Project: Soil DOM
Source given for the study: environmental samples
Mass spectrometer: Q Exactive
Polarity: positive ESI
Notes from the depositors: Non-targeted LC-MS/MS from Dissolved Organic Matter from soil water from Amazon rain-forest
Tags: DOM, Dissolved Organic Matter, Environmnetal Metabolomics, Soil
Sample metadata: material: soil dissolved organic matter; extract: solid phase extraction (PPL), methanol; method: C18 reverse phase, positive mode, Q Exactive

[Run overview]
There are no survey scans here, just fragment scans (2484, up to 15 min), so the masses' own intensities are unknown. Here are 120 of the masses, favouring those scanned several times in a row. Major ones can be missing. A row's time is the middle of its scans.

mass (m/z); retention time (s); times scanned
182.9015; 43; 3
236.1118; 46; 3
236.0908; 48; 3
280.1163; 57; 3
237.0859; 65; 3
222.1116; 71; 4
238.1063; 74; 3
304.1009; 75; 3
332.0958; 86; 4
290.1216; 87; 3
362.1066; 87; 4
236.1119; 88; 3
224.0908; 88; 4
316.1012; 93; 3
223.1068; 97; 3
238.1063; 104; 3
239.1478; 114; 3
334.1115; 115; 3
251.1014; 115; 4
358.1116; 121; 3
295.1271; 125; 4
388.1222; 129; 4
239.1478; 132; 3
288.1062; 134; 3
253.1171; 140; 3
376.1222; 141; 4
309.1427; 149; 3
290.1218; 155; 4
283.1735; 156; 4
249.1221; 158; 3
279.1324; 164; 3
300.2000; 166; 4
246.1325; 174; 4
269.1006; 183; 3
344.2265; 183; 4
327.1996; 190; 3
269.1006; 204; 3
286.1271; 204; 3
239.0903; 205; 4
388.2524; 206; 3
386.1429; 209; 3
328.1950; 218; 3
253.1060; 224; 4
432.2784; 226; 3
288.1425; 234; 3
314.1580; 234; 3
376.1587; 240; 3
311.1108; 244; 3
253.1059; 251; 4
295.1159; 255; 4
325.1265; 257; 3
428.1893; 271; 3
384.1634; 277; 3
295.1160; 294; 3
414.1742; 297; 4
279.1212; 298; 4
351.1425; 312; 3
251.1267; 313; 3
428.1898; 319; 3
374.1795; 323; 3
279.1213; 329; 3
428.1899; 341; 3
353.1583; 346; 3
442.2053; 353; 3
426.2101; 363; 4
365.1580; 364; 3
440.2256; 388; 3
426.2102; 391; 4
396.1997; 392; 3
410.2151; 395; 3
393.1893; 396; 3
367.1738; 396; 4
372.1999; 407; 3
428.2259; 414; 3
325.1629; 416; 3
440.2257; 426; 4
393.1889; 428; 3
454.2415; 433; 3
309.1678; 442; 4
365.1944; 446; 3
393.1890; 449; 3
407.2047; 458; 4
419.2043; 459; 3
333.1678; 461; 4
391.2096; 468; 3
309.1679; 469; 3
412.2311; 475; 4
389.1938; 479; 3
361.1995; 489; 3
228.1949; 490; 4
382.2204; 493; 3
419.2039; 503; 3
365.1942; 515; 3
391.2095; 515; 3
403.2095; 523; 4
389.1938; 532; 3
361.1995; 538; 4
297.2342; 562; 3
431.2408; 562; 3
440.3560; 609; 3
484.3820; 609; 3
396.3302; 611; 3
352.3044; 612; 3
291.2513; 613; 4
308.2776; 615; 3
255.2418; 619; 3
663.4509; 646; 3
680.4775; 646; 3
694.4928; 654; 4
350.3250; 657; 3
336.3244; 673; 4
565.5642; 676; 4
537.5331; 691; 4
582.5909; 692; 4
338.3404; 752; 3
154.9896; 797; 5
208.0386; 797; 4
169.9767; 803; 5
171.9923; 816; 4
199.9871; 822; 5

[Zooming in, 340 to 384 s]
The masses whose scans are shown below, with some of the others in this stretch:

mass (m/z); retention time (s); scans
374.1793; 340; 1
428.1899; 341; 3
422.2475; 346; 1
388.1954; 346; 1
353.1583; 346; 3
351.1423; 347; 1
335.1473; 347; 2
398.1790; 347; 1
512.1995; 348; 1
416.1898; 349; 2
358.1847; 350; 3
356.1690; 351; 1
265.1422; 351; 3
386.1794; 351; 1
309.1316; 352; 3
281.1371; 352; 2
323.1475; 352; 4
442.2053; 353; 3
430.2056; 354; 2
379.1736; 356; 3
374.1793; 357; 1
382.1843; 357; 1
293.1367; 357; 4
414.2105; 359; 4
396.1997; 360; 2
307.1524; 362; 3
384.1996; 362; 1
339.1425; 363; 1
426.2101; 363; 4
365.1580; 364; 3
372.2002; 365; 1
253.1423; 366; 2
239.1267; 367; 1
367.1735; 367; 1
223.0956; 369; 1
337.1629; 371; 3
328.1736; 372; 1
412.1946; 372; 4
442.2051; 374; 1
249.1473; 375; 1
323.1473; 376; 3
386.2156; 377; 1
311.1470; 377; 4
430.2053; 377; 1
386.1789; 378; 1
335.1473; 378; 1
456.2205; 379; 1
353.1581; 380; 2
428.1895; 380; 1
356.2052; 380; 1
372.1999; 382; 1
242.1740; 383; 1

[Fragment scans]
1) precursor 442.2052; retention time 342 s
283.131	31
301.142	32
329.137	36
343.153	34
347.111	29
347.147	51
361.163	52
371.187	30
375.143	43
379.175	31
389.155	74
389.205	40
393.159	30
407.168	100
Likely formula C21H28O9 ([M+NH4]+, ion C21H32NO9+). Estimated probability 0.99.
Annotated peaks:
m/z 283.131 C18H19O3+
m/z 301.142 C18H21O4+
m/z 329.137 C19H21O5+
m/z 343.153 C20H23O5+
m/z 347.111 C18H19O7+
m/z 347.147 C19H23O6+
m/z 361.163 C20H25O6+
m/z 375.143 C20H23O7+
m/z 379.175 C20H27O7+
m/z 407.168 C21H27O8+

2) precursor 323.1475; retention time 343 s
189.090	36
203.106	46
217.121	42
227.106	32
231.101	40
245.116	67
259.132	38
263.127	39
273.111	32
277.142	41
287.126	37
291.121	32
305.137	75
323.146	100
The ion is C17H23O6+. Estimated probability 1.00.
Annotated peaks:
m/z 189.090 C12H13O2+
m/z 203.106 C13H15O2+
m/z 217.121 C14H17O2+
m/z 227.106 C15H15O2+
m/z 231.101 C14H15O3+
m/z 245.116 C15H17O3+
m/z 259.132 C16H19O3+
m/z 263.127 C15H19O4+
m/z 273.111 C16H17O4+
m/z 277.142 C16H21O4+
m/z 287.126 C17H19O4+
m/z 291.121 C16H19O5+
m/z 305.137 C17H21O5+
m/z 323.146 C17H23O6+ precursor

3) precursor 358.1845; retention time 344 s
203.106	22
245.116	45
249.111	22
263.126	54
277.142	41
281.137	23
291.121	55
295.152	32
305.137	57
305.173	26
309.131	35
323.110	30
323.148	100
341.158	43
Likely formula C17H24O7 ([M+NH4]+, ion C17H28NO7+). Estimated probability 0.98. Likely class: Prenol lipids.
Annotated peaks:
m/z 245.116 C15H17O3+
m/z 249.111 C14H17O4+
m/z 263.126 C15H19O4+
m/z 277.142 C16H21O4+
m/z 281.137 C15H21O5+
m/z 291.121 C16H19O5+
m/z 295.152 C16H23O5+
m/z 305.137 C17H21O5+
m/z 309.131 C16H21O6+
m/z 323.148 C17H23O6+
m/z 341.158 C17H25O7+

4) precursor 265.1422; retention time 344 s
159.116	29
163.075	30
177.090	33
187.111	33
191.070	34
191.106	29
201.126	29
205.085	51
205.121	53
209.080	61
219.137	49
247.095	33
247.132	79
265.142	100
The ion is C15H21O4+. Estimated probability 1.00.
Annotated peaks:
m/z 159.116 C12H15+
m/z 163.075 C10H11O2+
m/z 177.090 C11H13O2+
m/z 187.111 C13H15O+
m/z 191.070 C11H11O3+
m/z 191.106 C12H15O2+
m/z 201.126 C14H17O+
m/z 205.085 C12H13O3+
m/z 205.121 C13H17O2+
m/z 209.080 C11H13O4+
m/z 219.137 C14H19O2+
m/z 247.132 C15H19O3+
m/z 265.142 C15H21O4+ precursor

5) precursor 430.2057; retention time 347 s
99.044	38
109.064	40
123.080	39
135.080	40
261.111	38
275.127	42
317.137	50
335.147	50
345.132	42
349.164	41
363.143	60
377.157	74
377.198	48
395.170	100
Likely formula C20H28O9 ([M+NH4]+, ion C20H32NO9+). Estimated probability 0.97.
Annotated peaks:
m/z 99.044 C5H7O2+
m/z 109.064 C7H9O+
m/z 123.080 C8H11O+
m/z 135.080 C9H11O+
m/z 317.137 C18H21O5+
m/z 335.147 C18H23O6+
m/z 345.132 C19H21O6+
m/z 349.164 C19H25O6+
m/z 363.143 C19H23O7+
m/z 377.157 C20H25O7+

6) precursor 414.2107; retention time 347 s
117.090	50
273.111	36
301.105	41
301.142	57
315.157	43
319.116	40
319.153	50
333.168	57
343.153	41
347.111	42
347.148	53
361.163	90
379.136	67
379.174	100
Likely formula C20H28O8 ([M+NH4]+, ion C20H32NO8+). Estimated probability 0.96.
Annotated peaks:
m/z 117.090 C6H13O2+
m/z 301.105 C17H17O5+
m/z 301.142 C18H21O4+
m/z 315.157 C19H23O4+
m/z 319.116 C17H19O6+
m/z 319.153 C18H23O5+
m/z 333.168 C19H25O5+
m/z 343.153 C20H23O5+
m/z 347.148 C19H23O6+
m/z 361.163 C20H25O6+
m/z 379.174 C20H27O7+

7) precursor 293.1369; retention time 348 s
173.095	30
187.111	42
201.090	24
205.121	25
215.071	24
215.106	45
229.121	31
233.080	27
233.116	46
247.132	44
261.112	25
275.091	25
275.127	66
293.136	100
The ion is C16H21O5+. Estimated probability 1.00.
Annotated peaks:
m/z 173.095 C12H13O+
m/z 187.111 C13H15O+
m/z 201.090 C13H13O2+
m/z 205.121 C13H17O2+
m/z 215.106 C14H15O2+
m/z 229.121 C15H17O2+
m/z 233.080 C13H13O4+
m/z 233.116 C14H17O3+
m/z 247.132 C15H19O3+
m/z 261.112 C15H17O4+
m/z 275.127 C16H19O4+
m/z 293.136 C16H21O5+ precursor

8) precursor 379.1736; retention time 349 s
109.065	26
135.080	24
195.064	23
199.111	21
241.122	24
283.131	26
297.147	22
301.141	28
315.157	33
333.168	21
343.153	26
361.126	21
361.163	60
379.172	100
The ion is C20H27O7+. Estimated probability 1.00. Likely class: Prenol lipids.
Annotated peaks:
m/z 109.065 C7H9O+
m/z 135.080 C9H11O+
m/z 195.064 C10H11O4+
m/z 199.111 C14H15O+
m/z 241.122 C16H17O2+
m/z 283.131 C18H19O3+
m/z 297.147 C19H21O3+
m/z 301.141 C18H21O4+
m/z 315.157 C19H23O4+
m/z 333.168 C19H25O5+
m/z 343.153 C20H23O5+
m/z 361.163 C20H25O6+
m/z 379.172 C20H27O7+ precursor

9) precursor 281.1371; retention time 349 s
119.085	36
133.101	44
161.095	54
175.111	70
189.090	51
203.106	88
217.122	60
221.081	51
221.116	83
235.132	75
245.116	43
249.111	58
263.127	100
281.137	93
The ion is C15H21O5+. Estimated probability 1.00.
Annotated peaks:
m/z 119.085 C9H11+
m/z 133.101 C10H13+
m/z 161.095 C11H13O+
m/z 175.111 C12H15O+
m/z 189.090 C12H13O2+
m/z 203.106 C13H15O2+
m/z 217.122 C14H17O2+
m/z 221.081 C12H13O4+
m/z 221.116 C13H17O3+
m/z 235.132 C14H19O3+
m/z 245.116 C15H17O3+
m/z 249.111 C14H17O4+
m/z 263.127 C15H19O4+
m/z 281.137 C15H21O5+ precursor

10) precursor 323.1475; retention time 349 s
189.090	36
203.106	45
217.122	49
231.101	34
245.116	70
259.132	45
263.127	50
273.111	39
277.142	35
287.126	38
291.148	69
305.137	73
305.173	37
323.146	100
Likely formula C17H22O6 ([M+H]+, ion C17H23O6+). Estimated probability 0.86.
Annotated peaks:
m/z 189.090 C12H13O2+
m/z 203.106 C13H15O2+
m/z 217.122 C14H17O2+
m/z 231.101 C14H15O3+
m/z 245.116 C15H17O3+
m/z 259.132 C16H19O3+
m/z 263.127 C15H19O4+
m/z 273.111 C16H17O4+
m/z 277.142 C16H21O4+
m/z 287.126 C17H19O4+
m/z 305.137 C17H21O5+
m/z 323.146 C17H23O6+ precursor

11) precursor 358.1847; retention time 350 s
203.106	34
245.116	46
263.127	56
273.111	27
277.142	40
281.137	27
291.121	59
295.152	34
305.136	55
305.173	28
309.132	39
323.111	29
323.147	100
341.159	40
Likely formula C17H24O7 ([M+NH4]+, ion C17H28NO7+). Estimated probability 0.99. Likely class: Prenol lipids.
Annotated peaks:
m/z 245.116 C15H17O3+
m/z 263.127 C15H19O4+
m/z 273.111 C16H17O4+
m/z 277.142 C16H21O4+
m/z 281.137 C15H21O5+
m/z 291.121 C16H19O5+
m/z 295.152 C16H23O5+
m/z 305.136 C17H21O5+
m/z 309.132 C16H21O6+
m/z 323.147 C17H23O6+
m/z 341.159 C17H25O7+

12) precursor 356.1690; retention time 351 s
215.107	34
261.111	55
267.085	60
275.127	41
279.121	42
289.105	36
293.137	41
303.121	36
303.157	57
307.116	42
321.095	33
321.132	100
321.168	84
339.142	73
Likely formula C17H22O7 ([M+NH4]+, ion C17H26NO7+). Estimated probability 0.97.
Annotated peaks:
m/z 215.107 C14H15O2+
m/z 261.111 C15H17O4+
m/z 267.085 C13H15O6+
m/z 275.127 C16H19O4+
m/z 279.121 C15H19O5+
m/z 289.105 C16H17O5+
m/z 293.137 C16H21O5+
m/z 303.121 C17H19O5+
m/z 307.116 C16H19O6+
m/z 321.132 C17H21O6+
m/z 339.142 C17H23O7+

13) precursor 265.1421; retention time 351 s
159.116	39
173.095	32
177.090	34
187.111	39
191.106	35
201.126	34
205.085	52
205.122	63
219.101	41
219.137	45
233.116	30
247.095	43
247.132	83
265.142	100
The ion is C15H21O4+. Estimated probability 1.00.
Annotated peaks:
m/z 159.116 C12H15+
m/z 173.095 C12H13O+
m/z 177.090 C11H13O2+
m/z 187.111 C13H15O+
m/z 191.106 C12H15O2+
m/z 201.126 C14H17O+
m/z 205.085 C12H13O3+
m/z 205.122 C13H17O2+
m/z 219.101 C13H15O3+
m/z 219.137 C14H19O2+
m/z 233.116 C14H17O3+
m/z 247.132 C15H19O3+
m/z 265.142 C15H21O4+ precursor

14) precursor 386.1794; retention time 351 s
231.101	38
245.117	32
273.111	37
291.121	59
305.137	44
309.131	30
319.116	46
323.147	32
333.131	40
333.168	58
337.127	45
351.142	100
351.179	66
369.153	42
Likely formula C18H24O8 ([M+NH4]+, ion C18H28NO8+). Estimated probability 0.97.
Annotated peaks:
m/z 245.117 C15H17O3+
m/z 273.111 C16H17O4+
m/z 291.121 C16H19O5+
m/z 305.137 C17H21O5+
m/z 309.131 C16H21O6+
m/z 319.116 C17H19O6+
m/z 323.147 C17H23O6+
m/z 333.131 C18H21O6+
m/z 337.127 C17H21O7+
m/z 351.142 C18H23O7+
m/z 369.153 C18H25O8+

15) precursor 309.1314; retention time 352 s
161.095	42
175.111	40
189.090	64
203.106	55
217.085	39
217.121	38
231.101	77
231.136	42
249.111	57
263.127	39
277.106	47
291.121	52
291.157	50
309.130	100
The ion is C16H21O6+. Estimated probability 1.00.
Annotated peaks:
m/z 161.095 C11H13O+
m/z 175.111 C12H15O+
m/z 189.090 C12H13O2+
m/z 203.106 C13H15O2+
m/z 217.085 C13H13O3+
m/z 217.121 C14H17O2+
m/z 231.101 C14H15O3+
m/z 249.111 C14H17O4+
m/z 263.127 C15H19O4+
m/z 277.106 C15H17O5+
m/z 291.121 C16H19O5+
m/z 309.130 C16H21O6+ precursor

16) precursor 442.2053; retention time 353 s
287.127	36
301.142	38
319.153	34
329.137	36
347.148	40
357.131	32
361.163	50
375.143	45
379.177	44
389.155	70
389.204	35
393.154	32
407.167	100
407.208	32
The ion is C21H32NO9+. Estimated probability 1.00.
Annotated peaks:
m/z 301.142 C18H21O4+
m/z 319.153 C18H23O5+
m/z 329.137 C19H21O5+
m/z 347.148 C19H23O6+
m/z 361.163 C20H25O6+
m/z 375.143 C20H23O7+
m/z 389.204 C18H31NO8+•

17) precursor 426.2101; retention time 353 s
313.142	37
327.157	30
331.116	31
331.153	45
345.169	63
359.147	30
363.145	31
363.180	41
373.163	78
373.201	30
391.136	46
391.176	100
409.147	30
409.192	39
Likely formula C21H28O8 ([M+NH4]+, ion C21H32NO8+). Estimated probability 0.92.
Annotated peaks:
m/z 313.142 C19H21O4+
m/z 327.157 C20H23O4+
m/z 331.116 C18H19O6+
m/z 331.153 C19H23O5+
m/z 345.169 C20H25O5+
m/z 359.147 C20H23O6+
m/z 373.163 C21H25O6+

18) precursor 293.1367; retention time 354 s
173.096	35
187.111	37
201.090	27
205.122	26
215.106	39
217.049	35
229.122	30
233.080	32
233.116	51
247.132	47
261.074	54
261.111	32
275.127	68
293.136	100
The ion is C16H21O5+. Estimated probability 0.99.
Annotated peaks:
m/z 173.096 C12H13O+
m/z 187.111 C13H15O+
m/z 201.090 C13H13O2+
m/z 205.122 C13H17O2+
m/z 215.106 C14H15O2+
m/z 229.122 C15H17O2+
m/z 233.080 C13H13O4+
m/z 233.116 C14H17O3+
m/z 247.132 C15H19O3+
m/z 261.111 C15H17O4+
m/z 275.127 C16H19O4+
m/z 293.136 C16H21O5+ precursor

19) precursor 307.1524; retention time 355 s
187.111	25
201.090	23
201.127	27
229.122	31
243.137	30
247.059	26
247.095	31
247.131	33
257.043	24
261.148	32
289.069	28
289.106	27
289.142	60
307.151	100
The ion is C17H23O5+. Estimated probability 0.99.
Annotated peaks:
m/z 187.111 C13H15O+
m/z 201.090 C13H13O2+
m/z 201.127 C14H17O+
m/z 229.122 C15H17O2+
m/z 243.137 C16H19O2+
m/z 247.095 C14H15O4+
m/z 247.131 C15H19O3+
m/z 261.148 C16H21O3+
m/z 289.142 C17H21O4+
m/z 307.151 C17H23O5+ precursor

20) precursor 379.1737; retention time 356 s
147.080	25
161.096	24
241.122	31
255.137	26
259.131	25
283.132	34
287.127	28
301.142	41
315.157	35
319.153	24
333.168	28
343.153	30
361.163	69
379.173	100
The ion is C20H27O7+. This scan alone may not settle the call. Estimated probability 0.97.
Annotated peaks:
m/z 147.080 C10H11O+
m/z 161.096 C11H13O+
m/z 241.122 C16H17O2+
m/z 255.137 C17H19O2+
m/z 259.131 C16H19O3+
m/z 283.132 C18H19O3+
m/z 287.127 C17H19O4+
m/z 301.142 C18H21O4+
m/z 315.157 C19H23O4+
m/z 319.153 C18H23O5+
m/z 333.168 C19H25O5+
m/z 343.153 C20H23O5+
m/z 361.163 C20H25O6+
m/z 379.173 C20H27O7+ precursor

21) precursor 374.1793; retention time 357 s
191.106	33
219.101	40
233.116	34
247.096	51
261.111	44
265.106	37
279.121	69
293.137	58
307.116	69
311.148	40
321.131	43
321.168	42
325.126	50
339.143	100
Likely formula C17H24O8 ([M+NH4]+, ion C17H28NO8+). Estimated probability 0.97.
Annotated peaks:
m/z 191.106 C12H15O2+
m/z 233.116 C14H17O3+
m/z 247.096 C14H15O4+
m/z 261.111 C15H17O4+
m/z 265.106 C14H17O5+
m/z 279.121 C15H19O5+
m/z 293.137 C16H21O5+
m/z 307.116 C16H19O6+
m/z 311.148 C16H23O6+
m/z 321.131 C17H21O6+
m/z 325.126 C16H21O7+
m/z 339.143 C17H23O7+

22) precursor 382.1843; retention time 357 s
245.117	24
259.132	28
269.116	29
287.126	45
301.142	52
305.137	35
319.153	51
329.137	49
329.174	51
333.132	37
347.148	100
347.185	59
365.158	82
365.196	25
Likely formula C19H24O7 ([M+NH4]+, ion C19H28NO7+). Estimated probability 0.91.
Annotated peaks:
m/z 245.117 C15H17O3+
m/z 259.132 C16H19O3+
m/z 269.116 C17H17O3+
m/z 287.126 C17H19O4+
m/z 301.142 C18H21O4+
m/z 305.137 C17H21O5+
m/z 319.153 C18H23O5+
m/z 329.137 C19H21O5+
m/z 333.132 C18H21O6+
m/z 347.148 C19H23O6+
m/z 365.158 C19H25O7+

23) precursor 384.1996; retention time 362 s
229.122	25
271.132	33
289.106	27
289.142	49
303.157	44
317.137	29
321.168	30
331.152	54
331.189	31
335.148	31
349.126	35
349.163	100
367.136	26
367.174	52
Likely formula C19H26O7 ([M+NH4]+, ion C19H30NO7+). Estimated probability 0.97.
Annotated peaks:
m/z 271.132 C17H19O3+
m/z 289.106 C16H17O5+
m/z 289.142 C17H21O4+
m/z 303.157 C18H23O4+
m/z 317.137 C18H21O5+
m/z 321.168 C18H25O5+
m/z 331.152 C19H23O5+
m/z 335.148 C18H23O6+
m/z 349.163 C19H25O6+
m/z 367.174 C19H27O7+

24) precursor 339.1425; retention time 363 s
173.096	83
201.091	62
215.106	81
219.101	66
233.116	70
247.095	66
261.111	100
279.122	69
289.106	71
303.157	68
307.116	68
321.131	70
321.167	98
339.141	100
The ion is C17H23O7+. Estimated probability 1.00.
Annotated peaks:
m/z 173.096 C12H13O+
m/z 201.091 C13H13O2+
m/z 215.106 C14H15O2+
m/z 219.101 C13H15O3+
m/z 233.116 C14H17O3+
m/z 247.095 C14H15O4+
m/z 261.111 C15H17O4+
m/z 279.122 C15H19O5+
m/z 289.106 C16H17O5+
m/z 307.116 C16H19O6+
m/z 321.131 C17H21O6+
m/z 339.141 C17H23O7+ precursor

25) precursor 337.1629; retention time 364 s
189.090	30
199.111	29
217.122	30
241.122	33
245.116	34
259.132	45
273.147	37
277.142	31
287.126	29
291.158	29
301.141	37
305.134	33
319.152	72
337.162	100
Likely formula C18H24O6 ([M+H]+, ion C18H25O6+). Estimated probability 0.88.
Annotated peaks:
m/z 189.090 C12H13O2+
m/z 199.111 C14H15O+
m/z 217.122 C14H17O2+
m/z 241.122 C16H17O2+
m/z 245.116 C15H17O3+
m/z 259.132 C16H19O3+
m/z 273.147 C17H21O3+
m/z 277.142 C16H21O4+
m/z 287.126 C17H19O4+
m/z 291.158 C17H23O4+
m/z 301.141 C18H21O4+
m/z 337.162 C18H25O6+ precursor

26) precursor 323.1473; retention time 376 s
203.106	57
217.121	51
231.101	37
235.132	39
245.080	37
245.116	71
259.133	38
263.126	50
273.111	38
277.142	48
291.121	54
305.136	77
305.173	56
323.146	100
Likely formula C17H22O6 ([M+H]+, ion C17H23O6+). Estimated probability 0.88.
Annotated peaks:
m/z 203.106 C13H15O2+
m/z 217.121 C14H17O2+
m/z 231.101 C14H15O3+
m/z 235.132 C14H19O3+
m/z 245.080 C14H13O4+
m/z 245.116 C15H17O3+
m/z 259.133 C16H19O3+
m/z 263.126 C15H19O4+
m/z 273.111 C16H17O4+
m/z 277.142 C16H21O4+
m/z 291.121 C16H19O5+
m/z 323.146 C17H23O6+ precursor

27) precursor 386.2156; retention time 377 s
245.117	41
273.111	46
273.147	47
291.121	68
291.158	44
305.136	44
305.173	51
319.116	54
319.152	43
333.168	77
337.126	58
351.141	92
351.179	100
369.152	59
Likely formula C19H28O7 ([M+NH4]+, ion C19H32NO7+). Estimated probability 0.87.
Annotated peaks:
m/z 273.111 C16H17O4+
m/z 273.147 C17H21O3+
m/z 291.121 C16H19O5+
m/z 291.158 C17H23O4+
m/z 305.136 C17H21O5+
m/z 305.173 C18H25O4+
m/z 319.152 C18H23O5+
m/z 333.168 C19H25O5+
m/z 351.179 C19H27O6+

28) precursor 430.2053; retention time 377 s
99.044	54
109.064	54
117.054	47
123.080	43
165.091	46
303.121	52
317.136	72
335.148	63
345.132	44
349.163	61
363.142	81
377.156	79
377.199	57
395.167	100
Tentative composition C20H32NO9+. Estimated probability 0.84.
Annotated peaks:
m/z 99.044 C5H7O2+
m/z 109.064 C7H9O+
m/z 117.054 C5H9O3+
m/z 123.080 C8H11O+
m/z 165.091 C10H13O2+
m/z 303.121 C17H19O5+
m/z 317.136 C18H21O5+
m/z 335.148 C18H23O6+
m/z 345.132 C19H21O6+
m/z 349.163 C19H25O6+
m/z 363.142 C19H23O7+
m/z 395.167 C20H27O8+

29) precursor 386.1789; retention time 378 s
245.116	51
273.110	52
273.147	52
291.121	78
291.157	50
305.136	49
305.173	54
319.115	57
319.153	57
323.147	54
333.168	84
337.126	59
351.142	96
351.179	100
Likely formula C18H24O8 ([M+NH4]+, ion C18H28NO8+). Estimated probability 0.96.
Annotated peaks:
m/z 245.116 C15H17O3+
m/z 273.110 C16H17O4+
m/z 273.147 C17H21O3+
m/z 291.121 C16H19O5+
m/z 291.157 C17H23O4+
m/z 305.136 C17H21O5+
m/z 319.115 C17H19O6+
m/z 323.147 C17H23O6+
m/z 337.126 C17H21O7+
m/z 351.142 C18H23O7+

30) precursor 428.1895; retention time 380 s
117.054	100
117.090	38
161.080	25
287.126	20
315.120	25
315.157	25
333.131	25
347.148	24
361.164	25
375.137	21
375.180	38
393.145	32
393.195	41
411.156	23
Likely formula C20H26O9 ([M+NH4]+, ion C20H30NO9+). Estimated probability 0.93.
Annotated peaks:
m/z 117.054 C5H9O3+
m/z 117.090 C6H13O2+
m/z 161.080 C7H13O4+
m/z 287.126 C17H19O4+
m/z 315.157 C19H23O4+
m/z 333.131 C18H21O6+
m/z 347.148 C19H23O6+

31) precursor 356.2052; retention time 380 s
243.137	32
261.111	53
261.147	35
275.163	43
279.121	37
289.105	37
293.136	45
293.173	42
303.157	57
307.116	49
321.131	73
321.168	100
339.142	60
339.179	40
Likely formula C18H26O6 ([M+NH4]+, ion C18H30NO6+). Estimated probability 0.98.
Annotated peaks:
m/z 243.137 C16H19O2+
m/z 261.111 C15H17O4+
m/z 261.147 C16H21O3+
m/z 275.163 C17H23O3+
m/z 279.121 C15H19O5+
m/z 293.136 C16H21O5+
m/z 293.173 C17H25O4+
m/z 303.157 C18H23O4+
m/z 321.168 C18H25O5+
m/z 339.179 C18H27O6+

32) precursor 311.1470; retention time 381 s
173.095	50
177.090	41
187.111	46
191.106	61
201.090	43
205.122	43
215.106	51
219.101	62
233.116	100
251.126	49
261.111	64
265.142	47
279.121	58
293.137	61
Likely formula C16H22O6 ([M+H]+, ion C16H23O6+). Estimated probability 0.92.
Annotated peaks:
m/z 173.095 C12H13O+
m/z 177.090 C11H13O2+
m/z 187.111 C13H15O+
m/z 191.106 C12H15O2+
m/z 201.090 C13H13O2+
m/z 205.122 C13H17O2+
m/z 215.106 C14H15O2+
m/z 219.101 C13H15O3+
m/z 233.116 C14H17O3+
m/z 251.126 C14H19O4+
m/z 261.111 C15H17O4+
m/z 265.142 C15H21O4+
m/z 279.121 C15H19O5+
m/z 293.137 C16H21O5+

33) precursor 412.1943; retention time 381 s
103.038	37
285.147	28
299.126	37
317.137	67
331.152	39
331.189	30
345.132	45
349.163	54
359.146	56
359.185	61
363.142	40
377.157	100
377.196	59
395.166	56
Likely formula C20H26O8 ([M+NH4]+, ion C20H30NO8+). This scan alone may not settle the call. Estimated probability 0.89.
Annotated peaks:
m/z 103.038 C4H7O3+
m/z 285.147 C18H21O3+
m/z 299.126 C18H19O4+
m/z 317.137 C18H21O5+
m/z 331.152 C19H23O5+
m/z 345.132 C19H21O6+
m/z 349.163 C19H25O6+
m/z 363.142 C19H23O7+
m/z 377.157 C20H25O7+

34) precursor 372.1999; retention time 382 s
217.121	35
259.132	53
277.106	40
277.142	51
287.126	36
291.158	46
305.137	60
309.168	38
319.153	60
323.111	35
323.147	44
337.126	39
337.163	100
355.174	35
Likely formula C18H26O7 ([M+NH4]+, ion C18H30NO7+). Estimated probability 0.96. Likely class: Prenol lipids.
Annotated peaks:
m/z 259.132 C16H19O3+
m/z 277.106 C15H17O5+
m/z 277.142 C16H21O4+
m/z 287.126 C17H19O4+
m/z 291.158 C17H23O4+
m/z 305.137 C17H21O5+
m/z 309.168 C17H25O5+
m/z 319.153 C18H23O5+
m/z 323.147 C17H23O6+
m/z 337.163 C18H25O6+
m/z 355.174 C18H27O7+

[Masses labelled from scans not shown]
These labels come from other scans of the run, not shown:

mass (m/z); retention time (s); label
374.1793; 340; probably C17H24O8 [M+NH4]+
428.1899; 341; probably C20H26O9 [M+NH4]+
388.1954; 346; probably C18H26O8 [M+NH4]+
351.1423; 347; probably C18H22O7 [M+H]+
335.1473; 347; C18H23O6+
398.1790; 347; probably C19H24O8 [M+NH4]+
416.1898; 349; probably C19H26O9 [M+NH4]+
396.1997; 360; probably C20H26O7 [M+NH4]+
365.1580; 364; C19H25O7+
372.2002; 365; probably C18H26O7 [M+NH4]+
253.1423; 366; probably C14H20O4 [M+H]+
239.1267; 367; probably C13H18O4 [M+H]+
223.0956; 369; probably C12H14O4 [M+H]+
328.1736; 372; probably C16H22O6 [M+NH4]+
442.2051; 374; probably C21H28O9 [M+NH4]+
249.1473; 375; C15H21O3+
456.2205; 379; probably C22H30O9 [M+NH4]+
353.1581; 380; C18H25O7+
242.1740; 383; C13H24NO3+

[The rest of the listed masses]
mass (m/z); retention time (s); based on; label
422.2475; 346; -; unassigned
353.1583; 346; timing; probably [M+H-H2O]+ of the molecule that gives 388.1954 (C18H26O8)
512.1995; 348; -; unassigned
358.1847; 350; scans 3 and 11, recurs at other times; probably C17H24O7 [M+NH4]+ (perhaps background, or a peak's tail)
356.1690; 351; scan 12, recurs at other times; probably C17H22O7 [M+NH4]+ (perhaps background, or a peak's tail)
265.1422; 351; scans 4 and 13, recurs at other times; C15H21O4+ (perhaps background, or a peak's tail)
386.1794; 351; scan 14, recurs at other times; probably C18H24O8 [M+NH4]+ (perhaps background, or a peak's tail)
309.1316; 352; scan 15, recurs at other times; C16H21O6+ (perhaps background, or a peak's tail)
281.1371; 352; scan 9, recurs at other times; C15H21O5+ (perhaps background, or a peak's tail)
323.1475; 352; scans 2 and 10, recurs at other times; probably C17H22O6 [M+H]+ (perhaps background, or a peak's tail)
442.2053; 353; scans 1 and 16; probably C21H28O9 [M+NH4]+
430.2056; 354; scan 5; probably C20H28O9 [M+NH4]+
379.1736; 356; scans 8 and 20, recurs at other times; C20H27O7+ (perhaps background, or a peak's tail)
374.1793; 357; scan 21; probably C17H24O8 [M+NH4]+
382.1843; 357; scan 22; probably C19H24O7 [M+NH4]+
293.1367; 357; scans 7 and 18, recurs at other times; C16H21O5+ (perhaps background, or a peak's tail)
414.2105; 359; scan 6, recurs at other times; probably C20H28O8 [M+NH4]+ (perhaps background, or a peak's tail)
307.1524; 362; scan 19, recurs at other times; C17H23O5+ (perhaps background, or a peak's tail)
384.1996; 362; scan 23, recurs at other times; probably C19H26O7 [M+NH4]+ (perhaps background, or a peak's tail)
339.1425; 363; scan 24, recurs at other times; C17H23O7+ (perhaps background, or a peak's tail)
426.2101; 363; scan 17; probably C21H28O8 [M+NH4]+
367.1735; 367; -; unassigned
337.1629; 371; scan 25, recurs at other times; probably C18H24O6 [M+H]+ (perhaps background, or a peak's tail)
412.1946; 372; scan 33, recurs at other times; probably C20H26O8 [M+NH4]+ (perhaps background, or a peak's tail)
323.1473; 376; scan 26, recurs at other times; probably C17H22O6 [M+H]+ (perhaps background, or a peak's tail)
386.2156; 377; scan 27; probably C19H28O7 [M+NH4]+
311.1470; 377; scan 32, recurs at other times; probably C16H22O6 [M+H]+ (perhaps background, or a peak's tail)
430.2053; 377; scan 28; tentatively C20H32NO9+
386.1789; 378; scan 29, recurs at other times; probably C18H24O8 [M+NH4]+ (perhaps background, or a peak's tail)
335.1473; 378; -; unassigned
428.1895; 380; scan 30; probably C20H26O9 [M+NH4]+
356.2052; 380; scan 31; probably C18H26O6 [M+NH4]+
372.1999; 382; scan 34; probably C18H26O7 [M+NH4]+

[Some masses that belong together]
- At 346 s, 2 masses probably come from one molecule, C18H26O8: 388.1954 [M+NH4]+ and 353.1583 [M+H-H2O]+.